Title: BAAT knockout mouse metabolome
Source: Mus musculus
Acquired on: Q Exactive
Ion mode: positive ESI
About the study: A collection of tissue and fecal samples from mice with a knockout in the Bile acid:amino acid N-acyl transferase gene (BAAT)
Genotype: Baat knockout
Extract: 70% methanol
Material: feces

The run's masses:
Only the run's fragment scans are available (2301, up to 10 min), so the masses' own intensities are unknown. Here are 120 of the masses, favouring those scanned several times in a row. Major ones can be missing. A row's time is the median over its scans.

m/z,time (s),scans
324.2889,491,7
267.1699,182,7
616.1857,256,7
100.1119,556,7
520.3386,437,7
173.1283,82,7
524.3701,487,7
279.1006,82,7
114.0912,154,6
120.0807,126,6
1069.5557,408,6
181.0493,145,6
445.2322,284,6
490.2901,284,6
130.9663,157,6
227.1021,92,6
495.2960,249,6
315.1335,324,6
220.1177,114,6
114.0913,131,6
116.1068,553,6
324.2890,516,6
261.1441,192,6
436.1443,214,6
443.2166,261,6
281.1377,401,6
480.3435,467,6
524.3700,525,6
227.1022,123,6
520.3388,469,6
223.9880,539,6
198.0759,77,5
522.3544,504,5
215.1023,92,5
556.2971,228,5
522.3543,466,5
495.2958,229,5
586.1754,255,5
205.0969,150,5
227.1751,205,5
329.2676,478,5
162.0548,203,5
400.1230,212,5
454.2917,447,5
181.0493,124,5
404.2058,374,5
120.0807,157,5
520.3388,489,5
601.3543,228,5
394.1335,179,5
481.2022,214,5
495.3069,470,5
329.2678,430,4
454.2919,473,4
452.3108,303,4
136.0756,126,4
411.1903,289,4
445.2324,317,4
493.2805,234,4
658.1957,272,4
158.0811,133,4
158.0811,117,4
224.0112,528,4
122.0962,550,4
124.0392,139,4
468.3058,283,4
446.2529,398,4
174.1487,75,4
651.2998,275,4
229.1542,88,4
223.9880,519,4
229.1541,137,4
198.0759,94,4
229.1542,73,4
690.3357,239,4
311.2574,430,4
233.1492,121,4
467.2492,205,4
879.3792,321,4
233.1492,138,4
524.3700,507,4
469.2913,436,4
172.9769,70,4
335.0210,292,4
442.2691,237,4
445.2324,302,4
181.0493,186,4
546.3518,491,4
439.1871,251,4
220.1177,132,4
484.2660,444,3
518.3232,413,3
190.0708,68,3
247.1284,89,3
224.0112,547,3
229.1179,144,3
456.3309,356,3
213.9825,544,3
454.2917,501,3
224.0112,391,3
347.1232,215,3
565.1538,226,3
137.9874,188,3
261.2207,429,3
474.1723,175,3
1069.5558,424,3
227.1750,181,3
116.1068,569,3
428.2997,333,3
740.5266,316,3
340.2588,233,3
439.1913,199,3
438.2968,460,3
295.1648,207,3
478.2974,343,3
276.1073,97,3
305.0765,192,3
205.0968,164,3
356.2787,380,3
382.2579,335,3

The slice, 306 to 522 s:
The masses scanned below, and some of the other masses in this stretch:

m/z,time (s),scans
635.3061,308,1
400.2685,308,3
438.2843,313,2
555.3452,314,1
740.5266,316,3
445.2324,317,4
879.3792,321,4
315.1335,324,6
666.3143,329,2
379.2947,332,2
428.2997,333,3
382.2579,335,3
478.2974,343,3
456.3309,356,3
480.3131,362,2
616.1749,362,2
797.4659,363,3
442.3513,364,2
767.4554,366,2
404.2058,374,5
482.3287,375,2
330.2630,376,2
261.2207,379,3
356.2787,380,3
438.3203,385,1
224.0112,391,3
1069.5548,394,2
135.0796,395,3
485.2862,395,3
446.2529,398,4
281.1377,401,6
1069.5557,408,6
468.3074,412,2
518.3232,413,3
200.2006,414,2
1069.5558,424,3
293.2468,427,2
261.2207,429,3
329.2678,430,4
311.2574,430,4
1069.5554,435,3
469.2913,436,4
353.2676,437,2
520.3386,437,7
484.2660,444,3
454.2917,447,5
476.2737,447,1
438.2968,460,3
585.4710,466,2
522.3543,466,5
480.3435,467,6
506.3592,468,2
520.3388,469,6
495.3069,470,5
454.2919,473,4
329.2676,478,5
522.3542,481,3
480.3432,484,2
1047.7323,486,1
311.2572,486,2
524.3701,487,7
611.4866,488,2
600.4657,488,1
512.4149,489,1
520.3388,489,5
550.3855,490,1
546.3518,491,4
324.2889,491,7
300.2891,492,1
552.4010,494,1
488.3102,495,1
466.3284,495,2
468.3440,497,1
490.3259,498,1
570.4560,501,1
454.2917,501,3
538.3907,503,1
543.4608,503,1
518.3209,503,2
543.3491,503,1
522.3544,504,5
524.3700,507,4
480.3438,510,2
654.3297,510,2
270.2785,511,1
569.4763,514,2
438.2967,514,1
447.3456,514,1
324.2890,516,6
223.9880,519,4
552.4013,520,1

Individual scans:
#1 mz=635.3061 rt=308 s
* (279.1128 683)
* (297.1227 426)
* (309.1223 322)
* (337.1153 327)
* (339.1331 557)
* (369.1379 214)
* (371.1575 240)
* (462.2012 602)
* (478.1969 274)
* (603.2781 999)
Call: Likely formula C34H42N4O8 ([M+H]+, ion C34H43N4O8+). Estimated probability 0.92. Class: Tetrapyrroles and derivatives.
Candidates for C34H42N4O8 [M+H]+, with the chance of each:
- 7% CCC1=C(C)C(=O)NC1Cc1[nH]c2c(c1C)C(=O)C(C(=O)OC)C2c1[nH]c(CC2NC(=O)C(CCO)=C2C)c(C)c1CCC(=O)O (in silico)
- 3% C=CC1=C(C)C(Cc2[nH]c(C3c4[nH]c(CC5NC(=O)C(C)C5CCO)c(C)c4C(=O)C3C(=O)OC)c(CCC(=O)O)c2C)NC1=O (in silico)
- 90% something else
Peak assignments:
- 279.1128 = C17H15N2O2+
- 297.1227 = C17H17N2O3+
- 309.1223 = C18H17N2O3+
- 337.1153 = C16H19NO7+•
- 339.1331 = C19H19N2O4+
- 371.1575 = C17H25NO8+•
- 462.2012 = C26H28N3O5+
- 478.1969 = C26H28N3O6+

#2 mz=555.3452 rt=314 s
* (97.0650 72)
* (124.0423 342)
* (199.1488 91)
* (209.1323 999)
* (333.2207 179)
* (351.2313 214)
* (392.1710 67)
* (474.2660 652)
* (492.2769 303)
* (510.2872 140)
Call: Ion formula probably C29H51N2O6S+. Estimated probability 0.70.
Peak assignments:
- 97.0650 = C6H9O+
- 124.0423 = C3H10NO2S+
- 333.2207 = C16H33N2O3S+
- 351.2313 = C16H35N2O4S+
- 474.2660 = C27H40NO4S+
- 492.2769 = C27H42NO5S+
- 510.2872 = C27H44NO6S+ (loss of C2H7N)

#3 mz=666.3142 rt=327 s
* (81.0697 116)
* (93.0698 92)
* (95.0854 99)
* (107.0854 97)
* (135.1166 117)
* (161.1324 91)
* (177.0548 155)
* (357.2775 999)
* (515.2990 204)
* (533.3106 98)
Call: Likely formula C30H48O13S ([M+NH4]+, ion C30H52NO13S+). A better scan would help confirm this. Estimated probability 0.83.
Peak assignments:
- 81.0697 = C6H9+
- 93.0698 = C7H9+
- 95.0854 = C7H11+
- 107.0854 = C8H11+
- 135.1166 = C10H15+
- 161.1324 = C12H17+
- 177.0548 = C10H9O3+
- 357.2775 = C24H37O2+

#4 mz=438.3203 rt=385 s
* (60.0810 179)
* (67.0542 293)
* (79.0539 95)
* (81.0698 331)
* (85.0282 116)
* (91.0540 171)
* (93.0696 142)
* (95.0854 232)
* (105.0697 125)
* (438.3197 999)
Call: A weak lead: CAR 18:3;O, C25H43NO5, [M+H]+. Estimated probability 0.58.
Peak assignments:
- 60.0810 = C3H10N+
- 67.0542 = C5H7+
- 79.0539 = C6H7+
- 81.0698 = C6H9+
- 85.0282 = C4H5O2+
- 91.0540 = C7H7+
- 93.0696 = C7H9+
- 95.0854 = C7H11+
- 105.0697 = C8H9+
- 438.3197 = C25H44NO5+ (precursor)

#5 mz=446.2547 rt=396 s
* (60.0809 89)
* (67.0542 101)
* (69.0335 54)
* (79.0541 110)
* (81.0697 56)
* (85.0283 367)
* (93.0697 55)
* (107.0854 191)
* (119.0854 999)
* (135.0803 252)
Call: Low-mass fragments fit 135.0803 C9H11O+, 119.0854 C9H11+, 107.0854 C8H11+, 93.0697 C7H9+, 85.0283 C4H5O2+, 81.0697 C6H9+, 79.0541 C6H7+, 69.0335 C4H5O+, 67.0542 C5H7+, 60.0809 C3H10N+. Possible markers: 85.0283 (the acylcarnitine marker). Candidate ion formulas, none certain: C22H40NO6S+ 0.08. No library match.

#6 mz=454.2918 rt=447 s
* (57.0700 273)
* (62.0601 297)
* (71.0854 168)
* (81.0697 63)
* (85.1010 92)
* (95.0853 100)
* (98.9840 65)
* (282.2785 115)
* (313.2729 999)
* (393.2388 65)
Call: [M+H]+ of LPE 16:0, C21H44NO7P (rule-based lipid annotation). The spectrum gives chain length, not branching or attachment site.
Peak assignments:
- 57.0700 = C4H9+
- 62.0601 = C2H8NO+
- 71.0854 = C5H11+
- 81.0697 = C6H9+
- 85.1010 = C6H13+
- 95.0853 = C7H11+
- 98.9840 = H4O4P+
- 282.2785 = C18H36NO+
- 313.2729 = C19H37O3+
- 393.2388 = C19H38O6P+ (loss of C2H7NO)

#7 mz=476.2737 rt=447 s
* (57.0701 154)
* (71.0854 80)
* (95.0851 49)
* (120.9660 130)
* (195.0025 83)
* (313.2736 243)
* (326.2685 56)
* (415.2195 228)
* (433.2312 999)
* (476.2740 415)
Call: Comes out with scan 6, and the two masses fit one molecule, C21H44NO7P, as [M+H]+ there and [M+Na]+ here. C21H44NO7P, seen as [M+Na]+: LPE 16:0. The spectrum gives chain length, not branching or attachment site.
Peak assignments:
- 57.0701 = C4H9+
- 71.0854 = C5H11+
- 95.0851 = C7H11+
- 195.0025 = C3H9NaO6P+
- 313.2736 = C19H37O3+
- 433.2312 = C19H39NaO7P+ (loss of C2H5N)
- 476.2740 = C21H44NNaO7P+ (precursor)

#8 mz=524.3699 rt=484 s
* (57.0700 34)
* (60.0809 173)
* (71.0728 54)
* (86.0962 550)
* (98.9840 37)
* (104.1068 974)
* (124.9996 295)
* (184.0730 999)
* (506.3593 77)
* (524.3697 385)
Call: Fragments are those of a lysophosphatidylcholine. Mass fits LPC 18:0, C26H54NO7P, as [M+H]+. Branching and the place of the chain on the backbone are not determined.
Peak assignments:
- 60.0809 = C3H10N+
- 86.0962 = C5H12N+
- 104.1068 = C5H14NO+
- 124.9996 = C2H6O4P+
- 184.0730 = C5H15NO4P+
- 506.3593 = C26H53NO6P+ (loss of H2O)
- 524.3697 = C26H55NO7P+ (precursor)

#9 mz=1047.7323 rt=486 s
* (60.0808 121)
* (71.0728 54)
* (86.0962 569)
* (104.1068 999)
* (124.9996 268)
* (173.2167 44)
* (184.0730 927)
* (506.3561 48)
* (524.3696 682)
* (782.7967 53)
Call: Appears at about the same time as scan 8, and the two masses fit one molecule, C26H54NO7P, as [M+H]+ there and [2M+H]+ here. That would make the ion C52H109N2O14P2+.
Peak assignments:
- 60.0808 = C3H10N+
- 86.0962 = C5H12N+
- 104.1068 = C5H14NO+
- 124.9996 = C2H6O4P+
- 184.0730 = C5H15NO4P+
- 782.7967 = C50H104NO4+

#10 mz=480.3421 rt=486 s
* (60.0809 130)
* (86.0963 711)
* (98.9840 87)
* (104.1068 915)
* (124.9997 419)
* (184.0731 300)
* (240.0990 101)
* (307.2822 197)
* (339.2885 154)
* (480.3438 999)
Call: Composition C24H51NO6P+; not identified further. Estimated probability 1.00. Class: Glycerophospholipids.
Peak assignments:
- 60.0809 = C3H10N+
- 86.0963 = C5H12N+
- 98.9840 = H4O4P+
- 104.1068 = C5H14NO+
- 124.9997 = C2H6O4P+
- 184.0731 = C5H15NO4P+
- 240.0990 = C8H19NO5P+
- 339.2885 = C21H39O3+
- 480.3438 = C24H51NO6P+ (precursor)

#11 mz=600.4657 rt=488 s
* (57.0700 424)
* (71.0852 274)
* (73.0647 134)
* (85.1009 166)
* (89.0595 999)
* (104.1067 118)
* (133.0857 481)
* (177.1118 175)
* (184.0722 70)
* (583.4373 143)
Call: Composition C30H66NO10+; not identified further. Estimated probability 1.00. Class: Organooxygen compounds.
Peak assignments:
- 57.0700 = C4H9+
- 71.0852 = C5H11+
- 73.0647 = C4H9O+
- 85.1009 = C6H13+
- 89.0595 = C4H9O2+
- 133.0857 = C6H13O3+
- 177.1118 = C8H17O4+

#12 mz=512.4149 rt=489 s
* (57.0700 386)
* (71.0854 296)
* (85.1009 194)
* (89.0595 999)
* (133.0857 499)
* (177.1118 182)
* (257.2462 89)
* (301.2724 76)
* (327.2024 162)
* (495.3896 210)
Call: Composition C26H58NO8+; not identified further. Estimated probability 1.00. Class: Organooxygen compounds.
Peak assignments:
- 57.0700 = C4H9+
- 71.0854 = C5H11+
- 85.1009 = C6H13+
- 89.0595 = C4H9O2+
- 133.0857 = C6H13O3+
- 177.1118 = C8H17O4+
- 257.2462 = C16H33O2+
- 495.3896 = C26H55O8+ (loss of NH3)

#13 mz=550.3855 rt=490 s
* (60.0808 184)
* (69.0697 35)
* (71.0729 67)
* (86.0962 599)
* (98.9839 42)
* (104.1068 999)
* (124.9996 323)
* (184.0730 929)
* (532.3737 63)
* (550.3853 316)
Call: [M+H]+ of LPC 20:1, C28H56NO7P (rule-based lipid annotation).
Peak assignments:
- 60.0808 = C3H10N+
- 86.0962 = C5H12N+
- 98.9839 = H4O4P+
- 104.1068 = C5H14NO+
- 124.9996 = C2H6O4P+
- 184.0730 = C5H15NO4P+
- 532.3737 = C28H55NO6P+ (loss of H2O)
- 550.3853 = C28H57NO7P+ (precursor)

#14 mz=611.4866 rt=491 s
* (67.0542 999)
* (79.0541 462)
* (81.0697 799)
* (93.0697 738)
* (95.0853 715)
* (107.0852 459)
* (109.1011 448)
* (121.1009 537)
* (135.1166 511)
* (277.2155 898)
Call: Ion formula probably C36H67O7+. Estimated probability 0.77.
Candidates for C36H68O8 [M+H-H2O]+, with the chance of each:
- 7% CCCCCC=CCC(O)C(O)CCCCCCCC(=O)OC(CCCCCCCC(=O)O)C(O)CCCCCCCCO (in silico)
- 6% CCCCCC=CCC(O)C(O)CCCCCCCC(=O)OC(CCCCCCCC(=O)O)C(O)CC(O)CCCCCC (in silico)
- 87% something else
Peak assignments:
- 67.0542 = C5H7+
- 79.0541 = C6H7+
- 81.0697 = C6H9+
- 93.0697 = C7H9+
- 95.0853 = C7H11+
- 107.0852 = C8H11+
- 109.1011 = C8H13+
- 121.1009 = C9H13+
- 135.1166 = C10H15+
- 277.2155 = C18H29O2+

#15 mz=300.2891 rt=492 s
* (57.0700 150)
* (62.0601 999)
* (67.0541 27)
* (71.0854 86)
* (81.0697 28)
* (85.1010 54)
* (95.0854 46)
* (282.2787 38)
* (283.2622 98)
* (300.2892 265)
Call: [M+H]+, C18H37NO2, CCCCCCCCCCCCCCCC(=O)NCCO, Palmitoylethanolamide [level 2] Chain isomers are possible.
Peak assignments:
- 57.0700 = C4H9+
- 62.0601 = C2H8NO+
- 67.0541 = C5H7+
- 71.0854 = C5H11+
- 81.0697 = C6H9+
- 85.1010 = C6H13+
- 95.0854 = C7H11+
- 282.2787 = C18H36NO+ (loss of H2O)
- 283.2622 = C18H35O2+ (loss of NH3)
- 300.2892 = C18H38NO2+ (precursor)

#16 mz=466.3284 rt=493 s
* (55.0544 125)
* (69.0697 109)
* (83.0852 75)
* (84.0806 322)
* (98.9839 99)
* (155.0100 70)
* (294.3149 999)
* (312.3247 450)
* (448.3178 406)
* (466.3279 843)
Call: Likely formula C23H48NO6P ([M+H]+, ion C23H49NO6P+). Estimated probability 0.97.
Peak assignments:
- 55.0544 = C4H7+
- 69.0697 = C5H9+
- 83.0852 = C6H11+
- 84.0806 = C5H10N+
- 98.9839 = H4O4P+
- 155.0100 = C3H8O5P+
- 294.3149 = C20H40N+
- 312.3247 = C20H42NO+
- 448.3178 = C23H47NO5P+ (loss of H2O)
- 466.3279 = C23H49NO6P+ (precursor)

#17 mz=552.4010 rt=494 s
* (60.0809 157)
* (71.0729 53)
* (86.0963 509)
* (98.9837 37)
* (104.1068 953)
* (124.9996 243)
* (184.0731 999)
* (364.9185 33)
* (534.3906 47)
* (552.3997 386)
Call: [M+H]+ of LPC 20:0, C28H58NO7P (rule-based lipid annotation).
Peak assignments:
- 60.0809 = C3H10N+
- 86.0963 = C5H12N+
- 104.1068 = C5H14NO+
- 124.9996 = C2H6O4P+
- 184.0731 = C5H15NO4P+
- 534.3906 = C28H57NO6P+ (loss of H2O)
- 552.3997 = C28H59NO7P+ (precursor)

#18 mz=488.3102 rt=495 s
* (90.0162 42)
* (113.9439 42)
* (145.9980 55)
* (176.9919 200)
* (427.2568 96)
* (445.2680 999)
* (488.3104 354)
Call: Elutes with scan 16, and together they fit one molecule, C23H48NO6P, as [M+H]+ there and [M+Na]+ here. Probably LPE O-18:1, C23H48NO6P, as [M+Na]+. Estimated probability 0.71.
Peak assignments:
- 145.9980 = C2H6NNaO3P+
- 176.9919 = C3H7NaO5P+
- 427.2568 = C21H41NaO5P+ (loss of C2H7NO)
- 445.2680 = C21H43NaO6P+ (loss of C2H5N)
- 488.3104 = C23H48NNaO6P+ (precursor)

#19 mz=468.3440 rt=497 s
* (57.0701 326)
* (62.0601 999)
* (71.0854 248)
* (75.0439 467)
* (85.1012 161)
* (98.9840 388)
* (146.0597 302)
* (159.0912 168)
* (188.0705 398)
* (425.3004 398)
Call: Composition C23H51NO6P+; not identified further. Estimated probability 0.99. Class: Glycerophospholipids. May be an in-source fragment.
Peak assignments:
- 57.0701 = C4H9+
- 62.0601 = C2H8NO+
- 71.0854 = C5H11+
- 75.0439 = C3H7O2+
- 85.1012 = C6H13+
- 98.9840 = H4O4P+
- 146.0597 = C9H8NO+
- 425.3004 = C21H46O6P+ (loss of C2H5N)

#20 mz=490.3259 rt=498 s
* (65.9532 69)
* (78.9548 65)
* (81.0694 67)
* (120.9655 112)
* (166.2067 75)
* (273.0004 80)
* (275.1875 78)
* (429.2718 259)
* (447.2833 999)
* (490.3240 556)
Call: Probably LPE O-18:0, C23H50NO6P, as [M+Na]+. This ion alone may not settle the call. Estimated probability 0.79.
Peak assignments:
- 81.0694 = C6H9+
- 429.2718 = C21H43NaO5P+ (loss of C2H7NO)
- 447.2833 = C21H45NaO6P+ (loss of C2H5N)
- 490.3240 = C23H50NNaO6P+ (precursor)

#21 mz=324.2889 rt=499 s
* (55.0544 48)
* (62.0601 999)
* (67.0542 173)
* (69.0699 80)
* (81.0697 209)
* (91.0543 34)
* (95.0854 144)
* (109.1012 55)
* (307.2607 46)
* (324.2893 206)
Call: Lipid NAE 18:2 (C20H37NO2, [M+H]+); chains and positions are not fixed. Estimated probability 0.97.
Peak assignments:
- 55.0544 = C4H7+
- 62.0601 = C2H8NO+
- 67.0542 = C5H7+
- 69.0699 = C5H9+
- 81.0697 = C6H9+
- 95.0854 = C7H11+
- 109.1012 = C8H13+
- 324.2893 = C20H38NO2+ (precursor)

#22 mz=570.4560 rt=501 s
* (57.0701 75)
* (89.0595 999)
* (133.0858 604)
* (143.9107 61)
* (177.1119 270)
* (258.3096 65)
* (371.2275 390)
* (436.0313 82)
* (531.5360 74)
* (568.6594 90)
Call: Likely formula C29H60O9 ([M+NH4]+, ion C29H64NO9+). Estimated probability 0.93. Class: Organooxygen compounds.
Candidates for C29H60O9 [M+NH4]+, with the chance of each:
- 26% CCCCCCCCCCCC(C)OCCOCCOCCOCCOCCOCCOCCOCCO
- 14% CCCCCCCCCCCCCOCCOCCOCCOCCOCCOCCOCCOCCO
- 4% CCCCCCCCCCC(CC)OCCOCCOCCOCCOCCOCCOCCOCCO (in silico)
- 3% CCCCCCC(CCCCCC)OCCOCCOCCOCCOCCOCCOCCOCCO (in silico)
- 53% something else
Peak assignments:
- 57.0701 = C4H9+
- 89.0595 = C4H9O2+
- 133.0858 = C6H13O3+
- 177.1119 = C8H17O4+
- 371.2275 = C16H35O9+

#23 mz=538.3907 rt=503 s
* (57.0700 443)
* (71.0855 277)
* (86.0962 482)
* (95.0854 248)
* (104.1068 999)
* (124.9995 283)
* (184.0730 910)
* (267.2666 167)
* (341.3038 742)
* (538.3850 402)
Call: Low-mass fragments fit 104.1068 C5H14NO+, 95.0854 C7H11+, 86.0962 C5H12N+, 71.0855 C5H11+, 57.0700 C4H9+. Possible markers: 104.1068 (choline). No formula scored well. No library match.

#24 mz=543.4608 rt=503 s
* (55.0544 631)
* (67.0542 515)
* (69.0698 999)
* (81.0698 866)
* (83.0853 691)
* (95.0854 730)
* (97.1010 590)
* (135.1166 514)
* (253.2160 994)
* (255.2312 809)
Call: Level 4: C32H62O6 | [M+H]+.
Peak assignments:
- 55.0544 = C4H7+
- 67.0542 = C5H7+
- 69.0698 = C5H9+
- 81.0698 = C6H9+
- 83.0853 = C6H11+
- 95.0854 = C7H11+
- 97.1010 = C7H13+
- 135.1166 = C10H15+
- 253.2160 = C16H29O2+
- 255.2312 = C16H31O2+

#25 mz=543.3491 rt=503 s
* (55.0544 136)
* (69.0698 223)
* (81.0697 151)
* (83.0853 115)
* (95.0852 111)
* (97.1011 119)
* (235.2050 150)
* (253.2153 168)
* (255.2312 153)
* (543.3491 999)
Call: Low-mass fragments fit 97.1011 C7H13+, 95.0852 C7H11+, 83.0853 C6H11+, 81.0697 C6H9+, 69.0698 C5H9+, 55.0544 C4H7+. Candidate ion formulas, none certain: C33H51O4S+ 0.44; C27H52NaO9+ 0.10. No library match.

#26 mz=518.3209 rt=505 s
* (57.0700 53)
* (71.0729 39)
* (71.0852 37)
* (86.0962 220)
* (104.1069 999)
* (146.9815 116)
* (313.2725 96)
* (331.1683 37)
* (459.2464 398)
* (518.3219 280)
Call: Lipid LPC 16:0 (C24H50NO7P, [M+Na]+), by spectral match. Class: lysophosphatidylcholine.
Peak assignments:
- 57.0700 = C4H9+
- 71.0852 = C5H11+
- 86.0962 = C5H12N+
- 104.1069 = C5H14NO+
- 146.9815 = C2H5NaO4P+
- 313.2725 = C19H37O3+
- 459.2464 = C21H41NaO7P+ (loss of C3H9N)
- 518.3219 = C24H50NNaO7P+ (precursor)

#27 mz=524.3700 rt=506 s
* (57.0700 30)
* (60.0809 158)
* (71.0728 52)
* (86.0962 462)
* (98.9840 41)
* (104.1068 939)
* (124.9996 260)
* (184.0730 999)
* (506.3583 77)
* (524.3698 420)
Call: Level 3: LPC 18:0 | C26H54NO7P | [M+H]+.
Peak assignments:
- 60.0809 = C3H10N+
- 86.0962 = C5H12N+
- 98.9840 = H4O4P+
- 104.1068 = C5H14NO+
- 124.9996 = C2H6O4P+
- 184.0730 = C5H15NO4P+
- 506.3583 = C26H53NO6P+ (loss of H2O)
- 524.3698 = C26H55NO7P+ (precursor)

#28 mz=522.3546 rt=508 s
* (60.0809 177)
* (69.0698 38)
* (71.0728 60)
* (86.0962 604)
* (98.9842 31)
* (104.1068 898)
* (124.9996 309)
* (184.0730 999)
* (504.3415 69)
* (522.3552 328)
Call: lysophosphatidylcholine; LPC 18:1; C26H52NO7P; [M+H]+.
Peak assignments:
- 60.0809 = C3H10N+
- 86.0962 = C5H12N+
- 104.1068 = C5H14NO+
- 124.9996 = C2H6O4P+
- 184.0730 = C5H15NO4P+
- 522.3552 = C26H53NO7P+ (precursor)

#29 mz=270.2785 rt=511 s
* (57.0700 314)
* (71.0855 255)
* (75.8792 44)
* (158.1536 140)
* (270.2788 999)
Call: Likely formula C17H35NO ([M+H]+, ion C17H36NO+). Estimated probability 0.97.
Candidates for C17H35NO [M+H]+, with the chance of each:
- 28% N,N-bis(2-ethylhexyl)formamide, CCCCC(CC)CN(C=O)CC(CC)CCCC
- 6% N,N-dioctylformamide, CCCCCCCCN(C=O)CCCCCCCC
- 4% N-octylnonanamide, CCCCCCCCNC(=O)CCCCCCCC
- 62% something else
Peak assignments:
- 57.0700 = C4H9+
- 71.0855 = C5H11+
- 158.1536 = C9H20NO+
- 270.2788 = C17H36NO+ (precursor)

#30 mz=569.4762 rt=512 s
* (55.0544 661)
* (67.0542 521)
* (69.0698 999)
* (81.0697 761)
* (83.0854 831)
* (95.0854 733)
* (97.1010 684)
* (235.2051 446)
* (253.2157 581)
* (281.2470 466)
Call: Ion formula probably C34H65O6+. Estimated probability 0.85.
Peak assignments:
- 55.0544 = C4H7+
- 67.0542 = C5H7+
- 69.0698 = C5H9+
- 81.0697 = C6H9+
- 83.0854 = C6H11+
- 95.0854 = C7H11+
- 97.1010 = C7H13+
- 235.2051 = C16H27O+
- 253.2157 = C16H29O2+
- 281.2470 = C18H33O2+

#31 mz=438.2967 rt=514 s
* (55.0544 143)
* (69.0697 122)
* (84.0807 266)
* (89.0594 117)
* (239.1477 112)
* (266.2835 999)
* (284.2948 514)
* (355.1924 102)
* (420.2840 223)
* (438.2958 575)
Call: C21H44NO6P, [M+H]+: LPE O-16:1 or an isomer (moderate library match). Double-bond position and branching are not determined. Belongs to ether lysophosphatidylethanolamine.
Peak assignments:
- 84.0807 = C5H10N+
- 266.2835 = C18H36N+
- 284.2948 = C18H38NO+
- 438.2958 = C21H45NO6P+ (precursor)

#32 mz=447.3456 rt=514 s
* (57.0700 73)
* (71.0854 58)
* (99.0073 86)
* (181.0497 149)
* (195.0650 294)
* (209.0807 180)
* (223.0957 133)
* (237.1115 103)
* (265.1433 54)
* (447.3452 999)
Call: Composition C28H47O4+; not identified further. Estimated probability 0.93.
Peak assignments:
- 57.0700 = C4H9+
- 71.0854 = C5H11+
- 99.0073 = C4H3O3+
- 181.0497 = C9H9O4+
- 195.0650 = C10H11O4+
- 209.0807 = C11H13O4+
- 223.0957 = C12H15O4+
- 237.1115 = C13H17O4+
- 265.1433 = C15H21O4+
- 447.3452 = C28H47O4+ (precursor)

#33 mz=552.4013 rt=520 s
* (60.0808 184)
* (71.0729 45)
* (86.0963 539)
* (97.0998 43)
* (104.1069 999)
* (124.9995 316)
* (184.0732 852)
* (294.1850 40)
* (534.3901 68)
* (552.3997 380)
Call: Level 3: LPC 20:0 | C28H58NO7P | [M+H]+. Branching and the place of the chain on the backbone are not determined.
Peak assignments:
- 60.0808 = C3H10N+
- 86.0963 = C5H12N+
- 104.1069 = C5H14NO+
- 124.9995 = C2H6O4P+
- 184.0732 = C5H15NO4P+
- 534.3901 = C28H57NO6P+ (loss of H2O)
- 552.3997 = C28H59NO7P+ (precursor)

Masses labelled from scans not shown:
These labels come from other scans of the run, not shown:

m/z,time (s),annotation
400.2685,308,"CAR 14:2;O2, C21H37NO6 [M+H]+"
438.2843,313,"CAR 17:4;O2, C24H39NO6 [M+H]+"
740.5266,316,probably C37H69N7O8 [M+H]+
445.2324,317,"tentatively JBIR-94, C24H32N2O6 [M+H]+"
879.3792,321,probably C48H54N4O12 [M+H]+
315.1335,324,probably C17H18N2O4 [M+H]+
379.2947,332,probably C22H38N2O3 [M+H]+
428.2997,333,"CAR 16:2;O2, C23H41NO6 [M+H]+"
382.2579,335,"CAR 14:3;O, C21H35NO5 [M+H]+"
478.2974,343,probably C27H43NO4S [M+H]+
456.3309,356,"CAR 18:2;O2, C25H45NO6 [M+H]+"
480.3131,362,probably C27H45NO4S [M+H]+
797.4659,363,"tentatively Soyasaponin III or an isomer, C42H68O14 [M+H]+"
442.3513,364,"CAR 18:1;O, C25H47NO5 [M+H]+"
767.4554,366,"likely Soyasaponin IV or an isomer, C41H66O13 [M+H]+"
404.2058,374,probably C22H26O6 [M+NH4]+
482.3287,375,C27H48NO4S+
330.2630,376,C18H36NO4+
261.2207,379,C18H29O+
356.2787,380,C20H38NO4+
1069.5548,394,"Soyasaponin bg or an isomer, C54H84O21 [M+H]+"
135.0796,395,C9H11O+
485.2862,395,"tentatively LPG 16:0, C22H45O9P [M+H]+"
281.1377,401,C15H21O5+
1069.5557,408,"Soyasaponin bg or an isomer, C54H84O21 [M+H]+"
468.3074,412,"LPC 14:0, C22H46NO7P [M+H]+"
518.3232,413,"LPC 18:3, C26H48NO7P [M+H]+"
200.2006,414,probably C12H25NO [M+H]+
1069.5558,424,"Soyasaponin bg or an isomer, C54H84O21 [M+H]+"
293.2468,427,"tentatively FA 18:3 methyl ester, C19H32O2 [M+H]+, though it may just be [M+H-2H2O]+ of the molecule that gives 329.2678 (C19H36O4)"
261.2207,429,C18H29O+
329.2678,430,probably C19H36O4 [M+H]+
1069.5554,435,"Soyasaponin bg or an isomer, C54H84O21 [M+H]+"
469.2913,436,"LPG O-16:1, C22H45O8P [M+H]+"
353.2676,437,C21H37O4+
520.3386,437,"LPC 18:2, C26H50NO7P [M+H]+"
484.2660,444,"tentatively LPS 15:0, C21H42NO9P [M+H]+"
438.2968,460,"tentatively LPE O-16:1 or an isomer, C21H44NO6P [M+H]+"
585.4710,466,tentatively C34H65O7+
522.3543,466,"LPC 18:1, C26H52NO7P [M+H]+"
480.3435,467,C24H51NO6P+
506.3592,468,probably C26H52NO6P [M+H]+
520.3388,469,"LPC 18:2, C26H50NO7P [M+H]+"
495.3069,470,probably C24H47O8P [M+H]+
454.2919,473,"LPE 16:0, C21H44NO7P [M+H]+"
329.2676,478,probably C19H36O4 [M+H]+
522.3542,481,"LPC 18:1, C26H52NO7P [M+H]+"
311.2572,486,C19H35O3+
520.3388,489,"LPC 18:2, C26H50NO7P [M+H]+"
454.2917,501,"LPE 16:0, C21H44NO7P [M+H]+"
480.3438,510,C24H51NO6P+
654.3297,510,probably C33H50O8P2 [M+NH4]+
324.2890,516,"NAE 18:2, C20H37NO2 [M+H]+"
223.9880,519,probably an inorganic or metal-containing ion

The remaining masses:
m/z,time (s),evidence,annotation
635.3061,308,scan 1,probably C34H42N4O8 [M+H]+
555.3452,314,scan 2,tentatively C29H51N2O6S+
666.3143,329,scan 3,probably C30H48O13S [M+NH4]+
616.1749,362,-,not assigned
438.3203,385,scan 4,"tentatively CAR 18:3;O, C25H43NO5 [M+H]+"
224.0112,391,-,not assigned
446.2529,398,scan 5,not assigned
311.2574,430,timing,probably [M+H-H2O]+ of the molecule that gives 329.2678 (C19H36O4)
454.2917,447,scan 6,"LPE 16:0, C21H44NO7P [M+H]+"
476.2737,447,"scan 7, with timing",probably [M+Na]+ of the molecule that gives 454.2917 (LPE 16:0)
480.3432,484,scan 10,C24H51NO6P+
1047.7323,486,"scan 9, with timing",probably [2M+H]+ of the molecule that gives 524.3701 (LPC 18:0)
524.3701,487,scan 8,"LPC 18:0, C26H54NO7P [M+H]+"
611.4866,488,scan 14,tentatively C36H67O7+
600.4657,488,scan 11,"C30H66NO10+, in a PEG-type series, so probably a contaminant"
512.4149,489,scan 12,"C26H58NO8+, in a PEG-type series, so probably a contaminant"
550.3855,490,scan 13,"LPC 20:1, C28H56NO7P [M+H]+"
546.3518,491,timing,probably [M+Na]+ of the molecule that gives 524.3701 (LPC 18:0)
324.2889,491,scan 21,"NAE 18:2, C20H37NO2 [M+H]+"
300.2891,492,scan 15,"putatively Palmitoylethanolamide or an isomer, C18H37NO2 [M+H]+"
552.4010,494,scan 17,"LPC 20:0, C28H58NO7P [M+H]+"
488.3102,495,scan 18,"likely LPE O-18:1, C23H48NO6P [M+Na]+"
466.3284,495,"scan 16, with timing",probably [M+H]+ of the molecule that gives 488.3102 (likely LPE O-18:1)
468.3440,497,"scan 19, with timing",probably [M+H]+ of the molecule that gives 490.3259 (likely LPE O-18:0)
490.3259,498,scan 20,"likely LPE O-18:0, C23H50NO6P [M+Na]+"
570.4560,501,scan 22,probably C29H60O9 [M+NH4]+
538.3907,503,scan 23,not assigned
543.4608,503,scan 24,probably C32H62O6 [M+H]+
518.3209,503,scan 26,"putatively LPC 16:0, C24H50NO7P [M+Na]+"
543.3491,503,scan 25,not assigned
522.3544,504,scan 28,"LPC 18:1, C26H52NO7P [M+H]+"
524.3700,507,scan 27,"LPC 18:0, C26H54NO7P [M+H]+"
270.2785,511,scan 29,probably C17H35NO [M+H]+
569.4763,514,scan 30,tentatively C34H65O6+
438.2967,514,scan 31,"tentatively LPE O-16:1 or an isomer, C21H44NO6P [M+H]+"
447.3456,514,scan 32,C28H47O4+
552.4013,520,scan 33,"LPC 20:0, C28H58NO7P [M+H]+"

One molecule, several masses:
- At 430 s, 2 masses probably come from one molecule, C19H36O4: 329.2678 [M+H]+ and 311.2574 [M+H-H2O]+.
- At 447 s, 2 masses probably come from one molecule, LPE 16:0 (C21H44NO7P): 454.2917 [M+H]+ and 476.2737 [M+Na]+.
- At 487 s, 3 masses probably come from one molecule, LPC 18:0 (C26H54NO7P): 524.3701 [M+H]+, 546.3518 [M+Na]+ and 1047.7323 [2M+H]+.
- At 495 s, 2 masses probably come from one molecule, likely LPE O-18:1 (C23H48NO6P): 488.3102 [M+Na]+ and 466.3284 [M+H]+.
- At 498 s, 2 masses probably come from one molecule, likely LPE O-18:0 (C23H50NO6P): 490.3259 [M+Na]+ and 468.3440 [M+H]+.